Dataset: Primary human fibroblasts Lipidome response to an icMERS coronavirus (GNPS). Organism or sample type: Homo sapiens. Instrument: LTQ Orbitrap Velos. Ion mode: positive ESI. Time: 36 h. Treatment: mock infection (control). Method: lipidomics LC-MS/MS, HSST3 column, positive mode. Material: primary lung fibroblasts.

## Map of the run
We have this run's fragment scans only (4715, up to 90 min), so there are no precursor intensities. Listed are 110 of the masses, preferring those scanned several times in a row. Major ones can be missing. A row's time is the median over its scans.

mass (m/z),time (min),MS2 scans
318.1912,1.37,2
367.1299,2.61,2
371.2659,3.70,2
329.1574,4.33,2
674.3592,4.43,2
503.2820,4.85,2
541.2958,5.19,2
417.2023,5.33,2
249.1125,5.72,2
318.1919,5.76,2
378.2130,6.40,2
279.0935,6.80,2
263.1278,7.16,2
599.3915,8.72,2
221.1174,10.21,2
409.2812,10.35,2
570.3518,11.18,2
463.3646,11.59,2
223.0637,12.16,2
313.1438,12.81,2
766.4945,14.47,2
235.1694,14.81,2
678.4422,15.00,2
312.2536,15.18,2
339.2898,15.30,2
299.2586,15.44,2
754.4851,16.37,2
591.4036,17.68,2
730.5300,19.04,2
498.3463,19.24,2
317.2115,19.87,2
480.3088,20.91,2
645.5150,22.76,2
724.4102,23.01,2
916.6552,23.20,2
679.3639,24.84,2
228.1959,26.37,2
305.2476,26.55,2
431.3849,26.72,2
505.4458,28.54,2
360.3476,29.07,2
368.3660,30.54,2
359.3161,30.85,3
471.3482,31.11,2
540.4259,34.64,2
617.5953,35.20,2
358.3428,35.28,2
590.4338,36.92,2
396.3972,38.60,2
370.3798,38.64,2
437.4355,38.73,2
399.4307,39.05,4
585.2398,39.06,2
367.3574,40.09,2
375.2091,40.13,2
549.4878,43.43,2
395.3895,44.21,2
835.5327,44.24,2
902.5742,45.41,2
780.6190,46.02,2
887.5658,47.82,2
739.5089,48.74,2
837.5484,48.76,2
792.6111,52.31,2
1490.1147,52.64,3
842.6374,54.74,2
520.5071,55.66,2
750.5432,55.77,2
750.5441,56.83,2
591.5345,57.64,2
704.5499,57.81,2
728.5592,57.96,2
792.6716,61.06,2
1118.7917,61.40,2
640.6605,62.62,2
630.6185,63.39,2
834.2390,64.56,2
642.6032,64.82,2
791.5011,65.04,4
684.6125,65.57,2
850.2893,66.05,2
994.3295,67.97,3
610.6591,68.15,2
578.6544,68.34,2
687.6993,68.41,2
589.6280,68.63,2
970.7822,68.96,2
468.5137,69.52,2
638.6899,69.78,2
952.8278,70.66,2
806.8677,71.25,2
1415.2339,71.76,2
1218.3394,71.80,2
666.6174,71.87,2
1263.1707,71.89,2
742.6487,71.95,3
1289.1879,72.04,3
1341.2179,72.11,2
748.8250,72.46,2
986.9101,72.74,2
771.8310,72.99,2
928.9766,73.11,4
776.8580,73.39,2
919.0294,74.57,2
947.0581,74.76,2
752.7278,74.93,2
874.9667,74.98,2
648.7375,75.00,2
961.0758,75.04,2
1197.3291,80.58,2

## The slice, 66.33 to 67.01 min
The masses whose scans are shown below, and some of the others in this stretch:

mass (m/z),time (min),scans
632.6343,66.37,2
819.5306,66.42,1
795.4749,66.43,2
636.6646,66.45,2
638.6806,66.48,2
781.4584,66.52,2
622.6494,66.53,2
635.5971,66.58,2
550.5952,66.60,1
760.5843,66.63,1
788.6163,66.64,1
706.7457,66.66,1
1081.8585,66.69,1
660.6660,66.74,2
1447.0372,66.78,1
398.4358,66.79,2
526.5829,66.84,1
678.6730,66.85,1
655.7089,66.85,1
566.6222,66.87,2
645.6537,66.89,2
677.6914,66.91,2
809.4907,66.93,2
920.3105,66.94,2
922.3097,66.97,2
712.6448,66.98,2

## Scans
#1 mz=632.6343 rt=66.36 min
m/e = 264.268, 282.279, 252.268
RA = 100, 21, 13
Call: Lipid: Cer 18:1;O2/24:0 (C42H83NO3, [M+H-H2O]+).
Peak formulas, by exact mass: 252.268 = C17H34N+ | 264.268 = C18H34N+ | 282.279 = C18H36NO+

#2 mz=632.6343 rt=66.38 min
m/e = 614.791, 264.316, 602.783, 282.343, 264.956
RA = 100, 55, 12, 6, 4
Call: Composition C42H82NO2+; not identified further. This scan alone may not settle the call. Much of the strong signal is not assigned to this ion.

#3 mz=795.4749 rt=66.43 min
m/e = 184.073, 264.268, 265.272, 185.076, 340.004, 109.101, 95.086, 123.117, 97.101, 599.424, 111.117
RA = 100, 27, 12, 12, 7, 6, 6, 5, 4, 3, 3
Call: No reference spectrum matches. No confident formula. By mass alone: 109.101 C8H13+, 95.086 C7H11+.

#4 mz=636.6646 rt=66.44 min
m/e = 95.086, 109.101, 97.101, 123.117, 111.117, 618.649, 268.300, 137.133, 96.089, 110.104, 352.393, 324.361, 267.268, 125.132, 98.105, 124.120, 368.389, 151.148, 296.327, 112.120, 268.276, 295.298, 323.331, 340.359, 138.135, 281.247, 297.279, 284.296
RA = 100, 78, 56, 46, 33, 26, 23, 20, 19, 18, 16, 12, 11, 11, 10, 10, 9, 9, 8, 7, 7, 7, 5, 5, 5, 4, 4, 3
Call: Composition C42H86NO2+; not identified further. Confidence 0.93.
Peak formulas, by exact mass: 95.086 = C7H11+ | 97.101 = C7H13+ | 109.101 = C8H13+ | 111.117 = C8H15+ | 123.117 = C9H15+ | 125.132 = C9H17+ | 137.133 = C10H17+ | 151.148 = C11H19+ | 267.268 = C18H35O+ | 268.300 = C18H38N+ | 281.247 = C18H33O2+ | 295.298 = C20H39O+ | 323.331 = C22H43O+ | 324.361 = C22H46N+ | 340.359 = C22H46NO+ | 352.393 = C24H50N+ | 368.389 = C24H50NO+

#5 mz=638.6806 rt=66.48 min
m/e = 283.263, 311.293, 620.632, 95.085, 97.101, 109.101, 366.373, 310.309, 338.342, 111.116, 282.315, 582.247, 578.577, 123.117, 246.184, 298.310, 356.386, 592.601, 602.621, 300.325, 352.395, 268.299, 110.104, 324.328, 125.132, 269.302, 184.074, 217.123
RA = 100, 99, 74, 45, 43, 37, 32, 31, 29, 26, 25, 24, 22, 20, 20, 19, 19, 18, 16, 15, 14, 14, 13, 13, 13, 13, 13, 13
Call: C42H88NO2+; most likely C42H87NO2 as [M+H]+. No structure assigned. This scan alone may not settle the call. Confidence 0.71.
Peak formulas, by exact mass: 95.085 = C7H11+ | 97.101 = C7H13+ | 109.101 = C8H13+ | 111.116 = C8H15+ | 123.117 = C9H15+ | 125.132 = C9H17+ | 268.299 = C18H38N+ | 282.315 = C19H40N+ | 283.263 = C18H35O2+ | 298.310 = C19H40NO+ | 300.325 = C19H42NO+ | 310.309 = C20H40NO+ | 311.293 = C20H39O2+ | 338.342 = C22H44NO+ | 352.395 = C24H50N+

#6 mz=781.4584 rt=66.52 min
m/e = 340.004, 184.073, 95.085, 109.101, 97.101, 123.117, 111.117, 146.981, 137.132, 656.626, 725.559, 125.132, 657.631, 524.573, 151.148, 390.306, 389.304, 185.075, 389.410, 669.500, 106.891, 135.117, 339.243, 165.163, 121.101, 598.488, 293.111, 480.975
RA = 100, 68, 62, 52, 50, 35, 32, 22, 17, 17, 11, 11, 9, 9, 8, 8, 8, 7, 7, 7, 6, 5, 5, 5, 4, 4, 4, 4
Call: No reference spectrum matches. No confident formula. By mass alone: 151.148 C11H19+, 137.132 C10H17+, 135.117 C10H15+, 125.132 C9H17+, 123.117 C9H15+, 111.117 C8H15+, 109.101 C8H13+, 97.101 C7H13+, 95.085 C7H11+.

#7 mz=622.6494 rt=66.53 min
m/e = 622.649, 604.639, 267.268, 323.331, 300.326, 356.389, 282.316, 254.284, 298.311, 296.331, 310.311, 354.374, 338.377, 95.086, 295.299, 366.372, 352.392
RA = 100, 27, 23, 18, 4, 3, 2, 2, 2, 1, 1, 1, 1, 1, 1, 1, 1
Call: C41H84NO2+; most likely C41H83NO2 as [M+H]+. No structure assigned. Confidence 0.85.
Peak formulas, by exact mass: 95.086 = C7H11+ | 254.284 = C17H36N+ | 267.268 = C18H35O+ | 282.316 = C19H40N+ | 295.299 = C20H39O+ | 296.331 = C20H42N+ | 298.311 = C19H40NO+ | 300.326 = C19H42NO+ | 310.311 = C20H40NO+ | 323.331 = C22H43O+ | 338.377 = C23H48N+ | 354.374 = C23H48NO+ | 356.389 = C23H50NO+ | 604.639 = C41H82NO+ | 622.649 = C41H84NO2+ (precursor)

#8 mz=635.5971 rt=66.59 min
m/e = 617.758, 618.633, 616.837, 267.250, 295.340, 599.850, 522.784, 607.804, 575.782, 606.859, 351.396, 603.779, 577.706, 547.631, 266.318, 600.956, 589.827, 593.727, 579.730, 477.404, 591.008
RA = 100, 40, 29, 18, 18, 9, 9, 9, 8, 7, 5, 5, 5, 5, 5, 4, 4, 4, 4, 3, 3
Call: Likely inorganic or metal-containing ion. Confidence 0.65.

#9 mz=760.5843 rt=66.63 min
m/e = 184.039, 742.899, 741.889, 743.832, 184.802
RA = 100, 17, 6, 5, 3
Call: Probably PC 34:1, C42H82NO8P, as [M+H]+. Confidence 0.83.
Peak formulas, by exact mass: 184.039 = C11H6NO2+

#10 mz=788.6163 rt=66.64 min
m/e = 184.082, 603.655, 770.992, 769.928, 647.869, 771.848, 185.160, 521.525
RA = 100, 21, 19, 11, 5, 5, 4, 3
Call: Tentative composition C44H87NO8P+.

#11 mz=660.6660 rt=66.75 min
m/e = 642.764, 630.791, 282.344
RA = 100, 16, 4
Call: Composition C44H86NO2+; not identified further. This scan alone may not settle the call. Much of the strong signal is not assigned to this ion.

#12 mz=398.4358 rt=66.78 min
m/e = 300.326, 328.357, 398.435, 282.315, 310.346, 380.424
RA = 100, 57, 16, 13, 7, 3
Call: Composition C26H56NO+; not identified further. Confidence 0.99.
Peak formulas, by exact mass: 282.315 = C19H40N+ | 300.326 = C19H42NO+ | 310.346 = C21H44N+ | 328.357 = C21H46NO+ | 398.435 = C26H56NO+ (precursor)

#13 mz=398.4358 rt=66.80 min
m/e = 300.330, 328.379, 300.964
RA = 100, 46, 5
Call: Composition C26H56NO+; not identified further. This scan alone may not settle the call. Much of the strong signal is not assigned to this ion.

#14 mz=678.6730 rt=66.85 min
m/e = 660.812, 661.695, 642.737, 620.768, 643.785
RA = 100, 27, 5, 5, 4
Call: Likely inorganic or metal-containing ion. Confidence 0.65.

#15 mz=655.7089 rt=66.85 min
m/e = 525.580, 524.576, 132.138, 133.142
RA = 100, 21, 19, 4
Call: Likely inorganic or metal-containing ion. Confidence 0.80.

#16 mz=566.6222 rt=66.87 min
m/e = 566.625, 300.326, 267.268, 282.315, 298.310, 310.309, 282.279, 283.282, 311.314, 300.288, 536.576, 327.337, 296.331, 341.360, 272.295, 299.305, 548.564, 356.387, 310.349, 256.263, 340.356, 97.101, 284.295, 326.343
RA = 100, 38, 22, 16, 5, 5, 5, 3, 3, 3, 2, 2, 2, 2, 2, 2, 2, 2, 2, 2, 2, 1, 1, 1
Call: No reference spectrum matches. Formula candidates: C38H80NO+ 0.68. If right, neutral C38H79NO, [M+H]+. Under C38H80NO+: fragment formulas: 536.576 C36H74NO+, 356.387 C23H50NO+, 340.356 C22H46NO+, 310.349 C21H44N+, 300.326 C19H42NO+, 298.310 C19H40NO+, 296.331 C20H42N+, 282.315 C19H40N+, 272.295 C17H38NO+, 267.268 C18H35O+, 256.263 C16H34NO+.

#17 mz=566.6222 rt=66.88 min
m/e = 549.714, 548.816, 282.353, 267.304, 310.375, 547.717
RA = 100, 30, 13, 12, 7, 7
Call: Likely inorganic or metal-containing ion. Confidence 0.65.

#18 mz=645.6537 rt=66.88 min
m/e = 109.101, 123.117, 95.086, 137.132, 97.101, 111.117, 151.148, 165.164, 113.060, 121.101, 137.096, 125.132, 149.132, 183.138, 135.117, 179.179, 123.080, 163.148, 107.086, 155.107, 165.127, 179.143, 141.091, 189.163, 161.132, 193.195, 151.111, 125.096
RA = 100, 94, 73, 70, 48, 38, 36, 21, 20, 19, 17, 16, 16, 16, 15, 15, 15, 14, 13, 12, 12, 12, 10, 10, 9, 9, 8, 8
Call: Tentative composition C44H85O2+. Confidence 0.64.
Peak formulas, by exact mass: 95.086 = C7H11+ | 97.101 = C7H13+ | 107.086 = C8H11+ | 109.101 = C8H13+ | 111.117 = C8H15+ | 113.060 = C6H9O2+ | 121.101 = C9H13+ | 123.080 = C8H11O+ | 123.117 = C9H15+ | 125.096 = C8H13O+ | 125.132 = C9H17+ | 135.117 = C10H15+ | 137.096 = C9H13O+ | 137.132 = C10H17+ | 141.091 = C8H13O2+ | 149.132 = C11H17+ | 151.111 = C10H15O+ | 151.148 = C11H19+ | 155.107 = C9H15O2+ | 161.132 = C12H17+ | 163.148 = C12H19+ | 165.127 = C11H17O+ | 165.164 = C12H21+ | 179.143 = C12H19O+ | 179.179 = C13H23+ | 183.138 = C11H19O2+ | 189.163 = C14H21+ | 193.195 = C14H25+

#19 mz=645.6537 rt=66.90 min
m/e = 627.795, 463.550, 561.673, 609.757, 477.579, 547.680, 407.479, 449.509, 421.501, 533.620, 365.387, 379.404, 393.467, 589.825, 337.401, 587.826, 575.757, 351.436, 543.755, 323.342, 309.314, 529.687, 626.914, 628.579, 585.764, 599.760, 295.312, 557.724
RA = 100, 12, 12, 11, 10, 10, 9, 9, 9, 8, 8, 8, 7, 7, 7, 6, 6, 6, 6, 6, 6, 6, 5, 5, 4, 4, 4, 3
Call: Likely inorganic or metal-containing ion. Confidence 0.65.

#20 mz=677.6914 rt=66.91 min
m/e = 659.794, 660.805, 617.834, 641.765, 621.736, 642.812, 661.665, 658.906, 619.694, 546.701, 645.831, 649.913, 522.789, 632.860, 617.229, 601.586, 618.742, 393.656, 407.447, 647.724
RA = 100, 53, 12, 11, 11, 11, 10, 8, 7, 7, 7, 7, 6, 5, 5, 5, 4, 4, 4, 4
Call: Likely inorganic or metal-containing ion. Confidence 0.65.

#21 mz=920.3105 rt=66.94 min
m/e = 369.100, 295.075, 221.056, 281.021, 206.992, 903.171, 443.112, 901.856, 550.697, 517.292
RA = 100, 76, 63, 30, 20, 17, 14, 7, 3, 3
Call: Likely siloxane background ion. This scan alone may not settle the call. Confidence 0.93.

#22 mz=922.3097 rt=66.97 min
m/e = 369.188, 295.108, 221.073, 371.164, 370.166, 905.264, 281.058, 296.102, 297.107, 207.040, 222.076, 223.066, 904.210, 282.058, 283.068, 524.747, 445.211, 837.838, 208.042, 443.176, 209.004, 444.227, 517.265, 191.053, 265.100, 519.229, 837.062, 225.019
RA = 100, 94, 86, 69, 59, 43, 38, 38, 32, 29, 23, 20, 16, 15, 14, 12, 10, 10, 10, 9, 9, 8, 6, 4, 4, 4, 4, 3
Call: Likely siloxane background ion. This scan alone may not settle the call. Confidence 0.93.

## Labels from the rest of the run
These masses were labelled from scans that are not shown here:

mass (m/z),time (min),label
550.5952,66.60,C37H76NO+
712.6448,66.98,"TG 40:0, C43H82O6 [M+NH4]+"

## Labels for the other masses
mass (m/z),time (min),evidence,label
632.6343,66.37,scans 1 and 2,"Cer 18:1;O2/24:0, C42H83NO3 [M+H-H2O]+"
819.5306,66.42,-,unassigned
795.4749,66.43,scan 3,unassigned
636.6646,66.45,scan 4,C42H86NO2+
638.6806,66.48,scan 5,probably C42H87NO2 [M+H]+
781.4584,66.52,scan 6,unassigned
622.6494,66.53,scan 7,probably C41H83NO2 [M+H]+
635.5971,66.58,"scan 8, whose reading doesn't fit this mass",unassigned
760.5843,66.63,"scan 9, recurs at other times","likely PC 34:1, C42H82NO8P [M+H]+ (perhaps background, or a peak's tail)"
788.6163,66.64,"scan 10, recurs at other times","tentatively C44H87NO8P+ (perhaps background, or a peak's tail)"
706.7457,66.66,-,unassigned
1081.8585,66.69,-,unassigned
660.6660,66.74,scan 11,probably C44H86NO2+ (the spectrum may be mixed)
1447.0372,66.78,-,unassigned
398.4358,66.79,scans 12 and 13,C26H56NO+
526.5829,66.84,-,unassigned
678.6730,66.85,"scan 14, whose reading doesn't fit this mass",unassigned
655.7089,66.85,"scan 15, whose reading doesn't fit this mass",unassigned
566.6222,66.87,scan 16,unassigned
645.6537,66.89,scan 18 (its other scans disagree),tentatively C44H85O2+
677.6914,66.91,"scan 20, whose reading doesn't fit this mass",unassigned
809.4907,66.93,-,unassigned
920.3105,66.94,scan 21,probably a siloxane background ion
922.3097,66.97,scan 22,probably a siloxane background ion